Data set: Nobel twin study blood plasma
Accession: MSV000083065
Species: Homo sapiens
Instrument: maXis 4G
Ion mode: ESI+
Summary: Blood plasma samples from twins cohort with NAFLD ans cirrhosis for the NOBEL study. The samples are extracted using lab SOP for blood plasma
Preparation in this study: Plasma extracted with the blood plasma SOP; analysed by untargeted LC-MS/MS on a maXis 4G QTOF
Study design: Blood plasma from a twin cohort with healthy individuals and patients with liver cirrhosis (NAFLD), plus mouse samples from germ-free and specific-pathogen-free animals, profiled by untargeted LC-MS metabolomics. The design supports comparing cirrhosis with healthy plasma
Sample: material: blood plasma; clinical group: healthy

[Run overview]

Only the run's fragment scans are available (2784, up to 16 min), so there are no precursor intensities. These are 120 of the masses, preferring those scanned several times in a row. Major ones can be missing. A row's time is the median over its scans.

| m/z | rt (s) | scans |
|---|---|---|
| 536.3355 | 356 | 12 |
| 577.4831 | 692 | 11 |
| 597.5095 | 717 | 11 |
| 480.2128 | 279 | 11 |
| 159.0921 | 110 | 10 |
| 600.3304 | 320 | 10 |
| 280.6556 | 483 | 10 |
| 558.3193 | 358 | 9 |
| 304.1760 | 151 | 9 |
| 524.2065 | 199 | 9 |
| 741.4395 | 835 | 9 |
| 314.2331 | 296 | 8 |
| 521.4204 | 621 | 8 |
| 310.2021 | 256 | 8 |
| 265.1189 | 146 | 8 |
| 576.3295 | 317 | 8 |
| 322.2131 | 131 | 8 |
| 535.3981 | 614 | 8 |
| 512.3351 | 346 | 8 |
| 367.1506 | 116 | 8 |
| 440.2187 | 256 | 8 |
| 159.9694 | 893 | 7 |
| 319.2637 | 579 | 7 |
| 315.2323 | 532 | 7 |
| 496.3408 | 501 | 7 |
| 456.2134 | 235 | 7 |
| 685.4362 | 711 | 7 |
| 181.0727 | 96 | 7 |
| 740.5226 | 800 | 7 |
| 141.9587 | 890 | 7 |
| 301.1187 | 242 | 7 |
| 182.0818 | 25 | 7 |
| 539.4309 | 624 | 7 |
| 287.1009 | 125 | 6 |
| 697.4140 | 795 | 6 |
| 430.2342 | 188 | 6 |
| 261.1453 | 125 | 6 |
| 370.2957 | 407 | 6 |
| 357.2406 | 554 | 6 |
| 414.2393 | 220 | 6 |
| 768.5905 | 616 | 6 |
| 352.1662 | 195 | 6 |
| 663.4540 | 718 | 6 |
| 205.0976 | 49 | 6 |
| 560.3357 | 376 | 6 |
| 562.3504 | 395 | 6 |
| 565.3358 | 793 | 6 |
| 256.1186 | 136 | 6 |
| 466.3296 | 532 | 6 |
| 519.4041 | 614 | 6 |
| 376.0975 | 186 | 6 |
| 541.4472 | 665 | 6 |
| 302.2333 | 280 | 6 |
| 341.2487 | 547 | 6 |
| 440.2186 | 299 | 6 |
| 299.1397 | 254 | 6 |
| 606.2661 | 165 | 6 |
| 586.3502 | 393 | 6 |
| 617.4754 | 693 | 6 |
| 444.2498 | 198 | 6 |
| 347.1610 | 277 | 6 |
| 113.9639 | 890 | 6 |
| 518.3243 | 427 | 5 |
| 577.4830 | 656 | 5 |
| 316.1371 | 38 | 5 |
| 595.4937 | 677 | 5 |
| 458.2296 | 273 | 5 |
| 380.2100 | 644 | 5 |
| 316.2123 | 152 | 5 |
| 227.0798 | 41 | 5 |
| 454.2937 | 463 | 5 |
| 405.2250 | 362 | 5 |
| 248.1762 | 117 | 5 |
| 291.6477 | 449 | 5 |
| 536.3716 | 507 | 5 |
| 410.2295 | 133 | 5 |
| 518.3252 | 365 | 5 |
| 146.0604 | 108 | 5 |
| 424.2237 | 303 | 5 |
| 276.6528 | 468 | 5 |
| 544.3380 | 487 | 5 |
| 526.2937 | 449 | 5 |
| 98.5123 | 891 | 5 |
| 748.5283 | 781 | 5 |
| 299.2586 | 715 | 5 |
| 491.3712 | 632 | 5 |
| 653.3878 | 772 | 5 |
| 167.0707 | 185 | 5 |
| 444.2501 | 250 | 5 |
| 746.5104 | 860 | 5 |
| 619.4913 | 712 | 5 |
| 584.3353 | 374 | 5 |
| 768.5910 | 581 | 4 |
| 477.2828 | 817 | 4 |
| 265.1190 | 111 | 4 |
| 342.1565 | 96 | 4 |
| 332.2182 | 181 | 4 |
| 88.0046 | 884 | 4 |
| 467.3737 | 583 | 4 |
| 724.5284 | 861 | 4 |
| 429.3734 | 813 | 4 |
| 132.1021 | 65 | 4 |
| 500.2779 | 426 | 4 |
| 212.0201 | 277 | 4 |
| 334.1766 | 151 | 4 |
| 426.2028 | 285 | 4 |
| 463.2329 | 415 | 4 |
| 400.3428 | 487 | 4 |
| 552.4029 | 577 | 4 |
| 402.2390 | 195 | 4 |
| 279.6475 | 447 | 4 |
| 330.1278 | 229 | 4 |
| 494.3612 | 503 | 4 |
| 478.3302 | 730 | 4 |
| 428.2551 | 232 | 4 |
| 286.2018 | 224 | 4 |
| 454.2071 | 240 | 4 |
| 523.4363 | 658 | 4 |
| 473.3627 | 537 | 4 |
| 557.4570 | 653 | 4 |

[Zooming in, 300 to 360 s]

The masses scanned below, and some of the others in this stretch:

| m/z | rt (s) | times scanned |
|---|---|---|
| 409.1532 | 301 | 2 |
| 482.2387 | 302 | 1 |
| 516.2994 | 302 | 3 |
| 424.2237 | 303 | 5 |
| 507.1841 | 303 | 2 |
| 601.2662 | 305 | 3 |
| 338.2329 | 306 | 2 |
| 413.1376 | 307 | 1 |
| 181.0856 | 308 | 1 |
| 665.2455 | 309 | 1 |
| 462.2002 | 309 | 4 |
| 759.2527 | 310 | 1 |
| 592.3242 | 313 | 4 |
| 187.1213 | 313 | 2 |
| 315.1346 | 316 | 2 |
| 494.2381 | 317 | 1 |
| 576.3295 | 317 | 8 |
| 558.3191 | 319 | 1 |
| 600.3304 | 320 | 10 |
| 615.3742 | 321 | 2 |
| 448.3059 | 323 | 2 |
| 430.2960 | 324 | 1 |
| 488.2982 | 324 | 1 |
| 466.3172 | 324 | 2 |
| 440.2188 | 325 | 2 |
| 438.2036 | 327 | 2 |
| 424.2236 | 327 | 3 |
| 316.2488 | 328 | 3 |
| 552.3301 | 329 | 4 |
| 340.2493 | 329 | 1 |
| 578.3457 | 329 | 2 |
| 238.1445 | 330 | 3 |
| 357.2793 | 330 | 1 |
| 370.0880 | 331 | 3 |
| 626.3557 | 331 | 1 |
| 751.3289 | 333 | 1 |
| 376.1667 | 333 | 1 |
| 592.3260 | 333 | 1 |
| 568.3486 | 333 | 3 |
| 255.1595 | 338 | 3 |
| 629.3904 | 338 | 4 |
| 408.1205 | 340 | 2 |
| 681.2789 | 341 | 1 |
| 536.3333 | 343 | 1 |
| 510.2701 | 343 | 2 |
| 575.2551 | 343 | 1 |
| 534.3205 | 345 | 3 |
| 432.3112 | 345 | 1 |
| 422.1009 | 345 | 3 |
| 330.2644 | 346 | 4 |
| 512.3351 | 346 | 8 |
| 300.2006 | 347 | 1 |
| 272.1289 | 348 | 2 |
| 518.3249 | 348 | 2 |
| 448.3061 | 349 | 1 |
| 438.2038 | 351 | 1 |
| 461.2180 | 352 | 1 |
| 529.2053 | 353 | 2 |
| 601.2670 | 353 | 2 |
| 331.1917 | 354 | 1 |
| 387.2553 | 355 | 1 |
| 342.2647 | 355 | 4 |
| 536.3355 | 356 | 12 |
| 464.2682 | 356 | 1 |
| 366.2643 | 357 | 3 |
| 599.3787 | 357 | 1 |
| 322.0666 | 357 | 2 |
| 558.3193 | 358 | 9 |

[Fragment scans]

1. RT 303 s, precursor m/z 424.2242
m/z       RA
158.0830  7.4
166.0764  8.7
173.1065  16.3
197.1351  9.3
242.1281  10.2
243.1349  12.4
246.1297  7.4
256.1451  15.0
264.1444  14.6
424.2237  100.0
No annotation.

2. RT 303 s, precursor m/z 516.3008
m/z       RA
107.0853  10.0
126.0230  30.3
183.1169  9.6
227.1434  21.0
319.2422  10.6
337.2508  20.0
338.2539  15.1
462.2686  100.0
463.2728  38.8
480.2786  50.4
Tentatively Taurocholic acid, CC(CCC(=O)NCCS(=O)(=O)O)C1CCC2C3C(O)CC4CC(O)CCC4(C)C3CC(O)C12C or a related isomer (C26H45NO7S, [M+H]+). Likely class: Steroids and steroid derivatives.
Annotated peaks:
- 107.0853 C8H11+
- 126.0230 C2H8NO3S+
- 183.1169 C14H15+
- 227.1434 C16H19O+
- 319.2422 C24H31+
- 338.2539 C16H36NO6+
- 462.2686 C26H40NO4S+
- 480.2786 C26H42NO5S+
Ranked candidates for C26H45NO7S [M+H]+:
- CC(CCC(=O)NCCS(=O)(=O)O)C1CCC2C3(O)CCC4CC(O)CCC4(C)C3CC(O)C12C 0.07
- Taurocholic acid, CC(CCC(=O)NCCS(=O)(=O)O)C1CCC2C3C(O)CC4CC(O)CCC4(C)C3CC(O)C12C 0.07
- taurohyocholic acid, CC(CCC(=O)NCCS(=O)(=O)O)C1CCC2C3C(O)C(O)C4CC(O)CCC4(C)C3CCC12C 0.04
- other 0.82

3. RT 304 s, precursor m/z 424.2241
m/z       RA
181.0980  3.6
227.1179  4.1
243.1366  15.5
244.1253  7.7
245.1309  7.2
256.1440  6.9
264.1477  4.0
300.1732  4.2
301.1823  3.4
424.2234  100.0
Tentative composition C24H30N3O4+. Another ion of the same compound would help confirm this.

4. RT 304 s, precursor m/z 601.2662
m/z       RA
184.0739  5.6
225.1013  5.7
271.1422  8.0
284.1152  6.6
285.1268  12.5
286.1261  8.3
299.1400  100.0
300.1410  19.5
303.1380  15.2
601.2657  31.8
Likely formula C33H36N4O7 ([M+H]+, ion C33H37N4O7+). Likely class: Tetrapyrroles and derivatives.
Annotated peaks:
- 285.1268 C19H15N3+•
- 299.1400 C17H19N2O3+
- 303.1380 C21H19O2+
- 601.2657 C33H37N4O7+ precursor

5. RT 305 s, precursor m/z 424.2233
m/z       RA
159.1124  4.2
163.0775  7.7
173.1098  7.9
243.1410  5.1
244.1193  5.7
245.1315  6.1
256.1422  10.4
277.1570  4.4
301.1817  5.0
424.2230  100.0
Tentative composition C24H30N3O4+.

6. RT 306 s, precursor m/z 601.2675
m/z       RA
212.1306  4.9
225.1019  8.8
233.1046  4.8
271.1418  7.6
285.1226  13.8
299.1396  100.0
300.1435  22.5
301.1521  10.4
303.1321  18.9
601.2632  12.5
Likely formula C33H36N4O7 ([M+H]+, ion C33H37N4O7+). Likely class: Tetrapyrroles and derivatives. A better scan would help confirm this.
Annotated peaks:
- 225.1019 C14H13N2O+
- 299.1396 C17H19N2O3+
- 303.1321 C13H21NO7+•
Ranked candidates for C33H36N4O7 [M+H]+:
- C=CC1=C(C)C(=Cc2[nH]c(Cc3[nH]c(C=C4NC(=O)C(C)=C4C=C)c(C)c3CCC(=O)O)c(CCC(=O)O)c2C)[NH+]([O-])C1=O 0.08
- C=CC1=C(C)C(=Cc2[nH]c(Cc3[nH]c(C=C4NC(=O)C(C)=C4C4CO4)c(C)c3CCC(=O)O)c(CCC(=O)O)c2C)NC1=O (in silico) 0.05
- C=CC1=C(C)C(=O)NC1=Cc1[nH]c(Cc2[nH]c(C=C3NC(=O)C(C4CO4)=C3C)c(C)c2CCC(=O)O)c(CCC(=O)O)c1C (in silico) 0.03
- other 0.84

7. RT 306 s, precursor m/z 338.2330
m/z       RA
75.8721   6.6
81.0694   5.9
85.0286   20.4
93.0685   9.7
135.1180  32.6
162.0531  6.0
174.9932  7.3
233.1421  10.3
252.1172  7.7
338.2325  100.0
Tentative composition C19H32NO4+.

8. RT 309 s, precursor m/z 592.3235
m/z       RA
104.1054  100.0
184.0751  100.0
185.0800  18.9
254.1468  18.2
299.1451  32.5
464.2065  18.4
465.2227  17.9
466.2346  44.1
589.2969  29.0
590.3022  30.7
Ion formula C28H51NO10P+; adduct and structure open. A better scan would help confirm this.

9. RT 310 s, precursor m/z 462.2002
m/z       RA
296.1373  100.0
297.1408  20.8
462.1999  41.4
Tentative composition C24H29N3NaO5+. A better scan would help confirm this.
Annotated peaks:
- 296.1373 C15H19N3NaO2+
- 462.1999 C24H29N3NaO5+ precursor

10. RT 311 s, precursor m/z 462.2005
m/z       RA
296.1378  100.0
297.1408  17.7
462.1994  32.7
Tentative composition C24H29N3NaO5+. A better scan would help confirm this.
Annotated peaks:
- 296.1378 C15H19N3NaO2+
- 462.1994 C24H29N3NaO5+ precursor

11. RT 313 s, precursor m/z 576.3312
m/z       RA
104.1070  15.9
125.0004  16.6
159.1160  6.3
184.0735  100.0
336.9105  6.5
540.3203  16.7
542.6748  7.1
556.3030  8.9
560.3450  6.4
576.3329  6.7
A weak lead: LPC 20:4;O2, C28H50NO9P, [M+H]+. A better scan would help confirm this.
Annotated peaks:
- 104.1070 C5H14NO+
- 125.0004 C2H6O4P+
- 184.0735 C5H15NO4P+
- 576.3329 C28H51NO9P+ precursor

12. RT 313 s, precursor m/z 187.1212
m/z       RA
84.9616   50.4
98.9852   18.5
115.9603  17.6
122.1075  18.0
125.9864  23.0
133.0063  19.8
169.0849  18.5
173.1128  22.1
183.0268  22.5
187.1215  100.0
Tentative composition C10H16N2Na+. Another ion of the same compound would help confirm this. Some main peaks are unassigned, so the spectrum may be mixed.

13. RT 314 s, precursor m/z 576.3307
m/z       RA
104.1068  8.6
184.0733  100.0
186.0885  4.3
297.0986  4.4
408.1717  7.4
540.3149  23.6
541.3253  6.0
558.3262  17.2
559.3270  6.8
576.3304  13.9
Likely formula C28H50NO9P ([M+H]+, ion C28H51NO9P+).
Annotated peaks:
- 104.1068 C5H14NO+
- 184.0733 C5H15NO4P+
- 186.0885 C5H17NO4P+
- 576.3304 C28H51NO9P+ precursor

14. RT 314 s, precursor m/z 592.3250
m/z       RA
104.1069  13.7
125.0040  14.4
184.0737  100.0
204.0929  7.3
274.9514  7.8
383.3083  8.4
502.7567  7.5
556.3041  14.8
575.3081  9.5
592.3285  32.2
Likely formula C28H50NO10P ([M+H]+, ion C28H51NO10P+). Likely class: Fatty Acyls.
Annotated peaks:
- 104.1069 C5H14NO+
- 184.0737 C5H15NO4P+
- 556.3041 C28H47NO8P+
- 592.3285 C28H51NO10P+ precursor
Ranked candidates for C28H50NO10P [M+H]+:
- 2-(prostaglandin H2)-glycero-3-phosphocholine, CCCCCC(O)C=CC1C2CC(OO2)C1CC=CCCCC(=O)OC(CO)COP(=O)([O-])OCC[N+](C)(C)C 0.39
- 2-(prostaglandin E2)-glycero-3-phosphocholine, CCCCCC(O)C=CC1C(O)CC(=O)C1CC=CCCCC(=O)OC(CO)COP(=O)([O-])OCC[N+](C)(C)C 0.36
- other 0.25

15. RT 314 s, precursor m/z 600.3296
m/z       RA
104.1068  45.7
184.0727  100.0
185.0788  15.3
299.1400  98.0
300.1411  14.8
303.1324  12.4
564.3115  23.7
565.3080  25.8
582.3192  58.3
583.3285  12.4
Tentative composition C30H51NO9P+. Likely class: Glycerophospholipids.
Annotated peaks:
- 104.1068 C5H14NO+
- 184.0727 C5H15NO4P+
- 582.3192 C30H49NO8P+
- 583.3285 C30H50NO8P+•

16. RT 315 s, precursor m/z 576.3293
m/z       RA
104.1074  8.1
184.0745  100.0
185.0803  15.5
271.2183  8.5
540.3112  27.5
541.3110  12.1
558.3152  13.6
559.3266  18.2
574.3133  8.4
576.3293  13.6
Likely formula C28H50NO9P ([M+H]+, ion C28H51NO9P+). A better scan would help confirm this.
Annotated peaks:
- 104.1074 C5H14NO+
- 184.0745 C5H15NO4P+
- 559.3266 C28H50NO8P+•
- 576.3293 C28H51NO9P+ precursor

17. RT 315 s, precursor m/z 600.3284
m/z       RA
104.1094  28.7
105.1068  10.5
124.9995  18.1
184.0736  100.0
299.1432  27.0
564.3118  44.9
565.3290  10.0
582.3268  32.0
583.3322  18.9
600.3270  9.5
A weak lead: LPC 22:6;O2, C30H50NO9P, [M+H]+. A better scan would help confirm this.
Annotated peaks:
- 124.9995 C2H6O4P+
- 184.0736 C5H15NO4P+
- 299.1432 C22H19O+
- 600.3270 C30H51NO9P+ precursor

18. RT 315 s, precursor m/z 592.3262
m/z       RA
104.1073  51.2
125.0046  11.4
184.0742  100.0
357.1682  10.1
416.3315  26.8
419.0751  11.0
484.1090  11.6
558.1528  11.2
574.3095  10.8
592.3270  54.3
Likely formula C28H50NO10P ([M+H]+, ion C28H51NO10P+). A better scan would help confirm this.
Annotated peaks:
- 104.1073 C5H14NO+
- 184.0742 C5H15NO4P+
- 357.1682 C14H30O8P+
- 592.3270 C28H51NO10P+ precursor

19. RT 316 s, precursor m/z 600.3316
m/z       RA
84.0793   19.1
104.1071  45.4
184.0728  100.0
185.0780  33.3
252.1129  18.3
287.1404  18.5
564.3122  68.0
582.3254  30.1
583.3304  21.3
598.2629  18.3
Ion formula C30H51NO9P+; adduct and structure open. A better scan would help confirm this.

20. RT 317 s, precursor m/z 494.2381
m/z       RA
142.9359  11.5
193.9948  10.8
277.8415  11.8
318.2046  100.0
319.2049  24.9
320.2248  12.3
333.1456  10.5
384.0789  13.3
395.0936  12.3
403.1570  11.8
Tentative composition C25H36NO9+. A better scan would help confirm this.

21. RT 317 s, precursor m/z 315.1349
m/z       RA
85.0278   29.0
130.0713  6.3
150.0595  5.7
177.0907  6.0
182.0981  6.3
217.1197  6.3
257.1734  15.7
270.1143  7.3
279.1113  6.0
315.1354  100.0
Tentative composition C17H19N2O4+. A better scan would help confirm this.

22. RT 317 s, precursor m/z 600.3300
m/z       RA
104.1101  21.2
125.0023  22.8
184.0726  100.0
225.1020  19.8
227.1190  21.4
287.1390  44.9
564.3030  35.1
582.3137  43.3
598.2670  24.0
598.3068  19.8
Ion formula C30H51NO9P+; adduct and structure open.

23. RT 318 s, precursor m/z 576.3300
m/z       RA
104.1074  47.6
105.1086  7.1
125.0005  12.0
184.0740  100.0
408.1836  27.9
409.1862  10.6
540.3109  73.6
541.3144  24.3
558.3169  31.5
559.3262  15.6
Probably LPC 20:4;O2, C28H50NO9P, as [M+H]+.
Annotated peaks:
- 104.1074 C5H14NO+
- 125.0005 C2H6O4P+
- 184.0740 C5H15NO4P+
- 540.3109 C28H47NO7P+
- 559.3262 C28H50NO8P+•

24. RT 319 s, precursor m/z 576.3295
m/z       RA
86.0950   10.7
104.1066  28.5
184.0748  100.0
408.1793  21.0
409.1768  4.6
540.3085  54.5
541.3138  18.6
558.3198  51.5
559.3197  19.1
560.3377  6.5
Likely formula C28H50NO9P ([M+H]+, ion C28H51NO9P+). A better scan would help confirm this.
Annotated peaks:
- 104.1066 C5H14NO+
- 408.1793 C17H31NO8P+
- 540.3085 C28H47NO7P+
- 558.3198 C28H49NO8P+

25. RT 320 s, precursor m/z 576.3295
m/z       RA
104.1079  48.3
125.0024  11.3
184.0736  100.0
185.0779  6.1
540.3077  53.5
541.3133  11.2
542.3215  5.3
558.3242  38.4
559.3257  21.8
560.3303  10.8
Probably LPC 20:4;O2, C28H50NO9P, as [M+H]+.
Annotated peaks:
- 104.1079 C5H14NO+
- 184.0736 C5H15NO4P+
- 540.3077 C28H47NO7P+

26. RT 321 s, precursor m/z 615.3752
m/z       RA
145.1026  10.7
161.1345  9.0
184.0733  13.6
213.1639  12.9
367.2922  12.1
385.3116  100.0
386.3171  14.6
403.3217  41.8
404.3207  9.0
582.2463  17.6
Likely formula C32H54O11 ([M+H]+, ion C32H55O11+). Likely class: Steroids and steroid derivatives.
Annotated peaks:
- 213.1639 C16H21+
- 385.3116 C26H41O2+
- 403.3217 C26H43O3+

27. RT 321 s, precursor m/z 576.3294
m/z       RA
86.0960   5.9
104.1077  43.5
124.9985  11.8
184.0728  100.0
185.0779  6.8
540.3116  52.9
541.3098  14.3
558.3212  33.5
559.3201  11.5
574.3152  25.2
A weak lead: LPC 20:4;O2, C28H50NO9P, [M+H]+.
Annotated peaks:
- 86.0960 C5H12N+
- 104.1077 C5H14NO+
- 184.0728 C5H15NO4P+
- 558.3212 C28H49NO8P+

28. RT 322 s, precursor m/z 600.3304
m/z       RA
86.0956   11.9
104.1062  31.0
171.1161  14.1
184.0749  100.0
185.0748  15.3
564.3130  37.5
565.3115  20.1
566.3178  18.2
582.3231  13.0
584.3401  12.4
Ion formula C30H51NO9P+; adduct and structure open. A better scan would help confirm this.

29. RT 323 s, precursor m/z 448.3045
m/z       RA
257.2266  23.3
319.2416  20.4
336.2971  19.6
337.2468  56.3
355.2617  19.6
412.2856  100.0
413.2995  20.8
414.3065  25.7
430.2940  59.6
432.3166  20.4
Ion formula C26H42NO5+; adduct and structure open. A better scan would help confirm this.

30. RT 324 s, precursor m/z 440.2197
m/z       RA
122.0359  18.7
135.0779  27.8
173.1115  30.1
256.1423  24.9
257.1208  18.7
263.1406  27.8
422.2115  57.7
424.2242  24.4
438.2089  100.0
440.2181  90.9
No annotation.

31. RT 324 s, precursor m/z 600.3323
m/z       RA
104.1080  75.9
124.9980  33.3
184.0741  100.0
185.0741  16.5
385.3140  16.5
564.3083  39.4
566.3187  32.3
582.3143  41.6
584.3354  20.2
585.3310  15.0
Ion formula C30H51NO9P+; adduct and structure open. Likely class: Glycerophospholipids. A better scan would help confirm this.
Annotated peaks:
- 104.1080 C5H14NO+
- 184.0741 C5H15NO4P+
- 564.3083 C30H47NO7P+

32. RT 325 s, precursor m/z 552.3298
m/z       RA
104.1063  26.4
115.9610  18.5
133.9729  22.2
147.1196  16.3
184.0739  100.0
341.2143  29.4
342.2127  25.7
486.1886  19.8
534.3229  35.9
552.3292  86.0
Tentative composition C26H51NO9P+.

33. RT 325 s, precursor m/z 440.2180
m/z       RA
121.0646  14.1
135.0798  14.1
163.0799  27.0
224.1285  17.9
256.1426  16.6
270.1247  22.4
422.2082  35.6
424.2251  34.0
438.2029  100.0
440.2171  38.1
Mass differences fit H2O to 422.2082. Ranked ion formulas (unconfirmed): C24H30N3O5+ 0.73. The first would be C24H29N3O5 as [M+H]+. Under C24H30N3O5+: assigned product ions: 422.2082 C24H28N3O4+, 270.1247 C15H16N3O2+, 224.1285 C12H18NO3+, 135.0798 C9H11O+, 121.0646 C8H9O+.

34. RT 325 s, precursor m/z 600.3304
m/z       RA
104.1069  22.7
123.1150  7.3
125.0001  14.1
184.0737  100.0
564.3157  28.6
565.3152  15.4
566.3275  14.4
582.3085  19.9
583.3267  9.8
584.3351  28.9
A weak lead: PC 22:5;O, C30H50NO9P, [M+H]+.
Annotated peaks:
- 104.1069 C5H14NO+
- 125.0001 C2H6O4P+
- 184.0737 C5H15NO4P+

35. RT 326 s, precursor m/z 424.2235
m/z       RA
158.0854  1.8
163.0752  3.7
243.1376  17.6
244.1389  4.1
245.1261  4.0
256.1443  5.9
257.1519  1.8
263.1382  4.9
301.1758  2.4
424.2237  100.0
Likely formula C24H29N3O4 ([M+H]+, ion C24H30N3O4+).
Annotated peaks:
- 163.0752 C10H11O2+
- 243.1376 C16H19O2+
- 256.1443 C15H18N3O+
- 257.1519 C15H19N3O+•
- 424.2237 C24H30N3O4+ precursor

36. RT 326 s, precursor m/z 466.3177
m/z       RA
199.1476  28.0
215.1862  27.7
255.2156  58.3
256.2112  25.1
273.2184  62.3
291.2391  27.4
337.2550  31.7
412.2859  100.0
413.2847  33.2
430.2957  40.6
Tentatively glycocholic acid, CC(CCC(=O)NCC(=O)O)C1CCC2C3C(O)CC4CC(O)CCC4(C)C3CC(O)C12C or a related isomer (C26H43NO6, [M+H]+).

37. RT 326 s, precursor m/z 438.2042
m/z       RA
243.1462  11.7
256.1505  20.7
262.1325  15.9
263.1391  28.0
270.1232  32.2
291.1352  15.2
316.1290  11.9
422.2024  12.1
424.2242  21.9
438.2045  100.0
No annotation.

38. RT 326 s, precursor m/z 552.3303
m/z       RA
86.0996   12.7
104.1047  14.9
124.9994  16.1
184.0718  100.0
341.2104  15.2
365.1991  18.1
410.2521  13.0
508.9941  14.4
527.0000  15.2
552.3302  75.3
Tentative composition C26H51NO9P+.

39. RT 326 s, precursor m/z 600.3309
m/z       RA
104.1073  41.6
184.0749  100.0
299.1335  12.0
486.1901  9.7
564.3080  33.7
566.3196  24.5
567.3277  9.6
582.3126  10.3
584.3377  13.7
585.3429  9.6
Likely formula C30H50NO9P ([M+H]+, ion C30H51NO9P+).

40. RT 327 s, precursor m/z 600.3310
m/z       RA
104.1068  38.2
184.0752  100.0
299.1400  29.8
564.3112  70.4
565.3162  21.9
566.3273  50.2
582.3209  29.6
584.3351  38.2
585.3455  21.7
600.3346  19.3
Tentative composition C30H51NO9P+. Likely class: Glycerophospholipids.
Annotated peaks:
- 104.1068 C5H14NO+
- 184.0752 C12H10NO+
- 564.3112 C30H47NO7P+
- 582.3209 C30H49NO8P+
- 600.3346 C30H51NO9P+ precursor

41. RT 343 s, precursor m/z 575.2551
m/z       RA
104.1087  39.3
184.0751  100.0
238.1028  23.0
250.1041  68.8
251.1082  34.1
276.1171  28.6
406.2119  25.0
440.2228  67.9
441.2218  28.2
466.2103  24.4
No annotation.

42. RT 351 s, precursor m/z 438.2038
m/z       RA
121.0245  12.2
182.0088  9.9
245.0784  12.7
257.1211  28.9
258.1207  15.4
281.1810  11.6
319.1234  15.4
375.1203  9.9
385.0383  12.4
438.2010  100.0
Ranked ion formulas (unconfirmed): C19H33N3NaO5S+ 0.09.

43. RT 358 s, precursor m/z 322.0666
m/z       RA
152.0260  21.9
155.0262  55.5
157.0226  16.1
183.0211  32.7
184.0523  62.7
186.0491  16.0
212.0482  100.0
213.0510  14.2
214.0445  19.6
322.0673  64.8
[M+H]+ of Clopidogrel (C16H16ClNO2S); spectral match. COC(=O)C(c1ccccc1Cl)N1CCc2sccc2C1. Belongs to Carboxylic acids and derivatives.
Annotated peaks:
- 152.0260 C8H7ClN+
- 155.0262 C8H8ClO+
- 183.0211 C9H8ClO2+
- 184.0523 C9H11ClNO+
- 212.0482 C10H11ClNO2+
- 214.0445 C10H13ClNS+
- 322.0673 C16H17ClNO2S+ precursor

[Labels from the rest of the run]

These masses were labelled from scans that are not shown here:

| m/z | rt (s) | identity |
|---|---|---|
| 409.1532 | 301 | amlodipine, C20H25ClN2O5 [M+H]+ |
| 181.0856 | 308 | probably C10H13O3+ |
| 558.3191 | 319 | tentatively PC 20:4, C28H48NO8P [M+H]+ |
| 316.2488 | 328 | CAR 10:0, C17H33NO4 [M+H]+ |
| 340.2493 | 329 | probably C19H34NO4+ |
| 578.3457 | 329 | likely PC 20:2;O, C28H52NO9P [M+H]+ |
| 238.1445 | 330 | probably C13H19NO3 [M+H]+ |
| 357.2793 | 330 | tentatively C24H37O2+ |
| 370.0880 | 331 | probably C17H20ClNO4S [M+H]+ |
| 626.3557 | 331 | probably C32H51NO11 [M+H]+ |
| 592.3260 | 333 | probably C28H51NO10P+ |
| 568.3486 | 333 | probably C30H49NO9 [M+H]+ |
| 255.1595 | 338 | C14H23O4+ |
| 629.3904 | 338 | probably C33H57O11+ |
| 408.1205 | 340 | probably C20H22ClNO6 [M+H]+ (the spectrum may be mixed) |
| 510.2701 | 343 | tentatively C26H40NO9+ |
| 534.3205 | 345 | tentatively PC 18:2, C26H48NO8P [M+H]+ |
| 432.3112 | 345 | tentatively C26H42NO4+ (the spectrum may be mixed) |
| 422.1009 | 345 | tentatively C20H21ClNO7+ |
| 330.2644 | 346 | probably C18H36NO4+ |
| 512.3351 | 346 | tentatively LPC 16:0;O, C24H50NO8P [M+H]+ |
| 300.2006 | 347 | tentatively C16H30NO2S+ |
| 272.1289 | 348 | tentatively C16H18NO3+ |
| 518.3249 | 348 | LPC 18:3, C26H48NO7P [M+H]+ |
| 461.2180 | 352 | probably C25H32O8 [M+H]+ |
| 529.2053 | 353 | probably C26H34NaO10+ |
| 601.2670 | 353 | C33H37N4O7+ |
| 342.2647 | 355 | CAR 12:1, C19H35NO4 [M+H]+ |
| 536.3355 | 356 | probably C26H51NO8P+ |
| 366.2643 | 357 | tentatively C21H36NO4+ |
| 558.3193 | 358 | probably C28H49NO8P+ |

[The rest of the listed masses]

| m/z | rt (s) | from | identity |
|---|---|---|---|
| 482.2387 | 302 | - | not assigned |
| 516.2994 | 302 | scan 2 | tentatively Taurocholic acid or an isomer, C26H45NO7S [M+H]+ |
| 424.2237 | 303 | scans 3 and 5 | tentatively C24H30N3O4+ |
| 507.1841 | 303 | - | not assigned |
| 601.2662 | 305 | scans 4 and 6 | probably C33H36N4O7 [M+H]+ |
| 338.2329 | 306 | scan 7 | tentatively C19H32NO4+ |
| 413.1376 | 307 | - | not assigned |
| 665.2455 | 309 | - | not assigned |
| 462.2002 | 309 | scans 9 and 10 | tentatively C24H29N3NaO5+ |
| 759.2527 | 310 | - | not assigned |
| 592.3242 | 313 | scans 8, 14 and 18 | probably C28H50NO10P [M+H]+ |
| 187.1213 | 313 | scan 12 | tentatively C10H16N2Na+ (the spectrum may be mixed) |
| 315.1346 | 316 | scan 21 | tentatively C17H19N2O4+ |
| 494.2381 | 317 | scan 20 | tentatively C25H36NO9+ |
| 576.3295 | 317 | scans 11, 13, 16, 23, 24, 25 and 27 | likely LPC 20:4;O2, C28H50NO9P [M+H]+ |
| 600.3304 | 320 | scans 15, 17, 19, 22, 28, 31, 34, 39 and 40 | tentatively LPC 22:6;O2, C30H50NO9P [M+H]+ |
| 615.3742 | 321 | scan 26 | probably C32H54O11 [M+H]+ |
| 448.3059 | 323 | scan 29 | probably C26H42NO5+ |
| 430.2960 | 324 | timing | probably [M+H-2H2O]+ of the molecule that gives 466.3172 (tentatively glycocholic acid or an isomer) |
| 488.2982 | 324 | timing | probably [M+Na]+ of the molecule that gives 466.3172 (tentatively glycocholic acid or an isomer) |
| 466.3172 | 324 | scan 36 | tentatively glycocholic acid or an isomer, C26H43NO6 [M+H]+ |
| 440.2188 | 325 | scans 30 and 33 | not assigned |
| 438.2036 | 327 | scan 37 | not assigned |
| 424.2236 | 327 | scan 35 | probably C24H29N3O4 [M+H]+ |
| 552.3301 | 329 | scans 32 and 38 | tentatively C26H51NO9P+ |
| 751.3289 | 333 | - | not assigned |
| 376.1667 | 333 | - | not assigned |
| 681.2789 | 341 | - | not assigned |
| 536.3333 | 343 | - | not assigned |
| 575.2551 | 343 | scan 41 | not assigned |
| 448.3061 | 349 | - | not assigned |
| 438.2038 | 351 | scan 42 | not assigned |
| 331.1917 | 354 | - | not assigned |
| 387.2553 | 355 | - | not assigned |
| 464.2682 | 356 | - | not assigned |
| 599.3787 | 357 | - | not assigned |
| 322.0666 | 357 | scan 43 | putatively Clopidogrel, C16H16ClNO2S [M+H]+ |

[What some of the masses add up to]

- At 324 s, 3 masses probably come from one molecule, tentatively glycocholic acid or an isomer (C26H43NO6): 466.3172 [M+H]+, 488.2982 [M+Na]+ and 430.2960 [M+H-2H2O]+.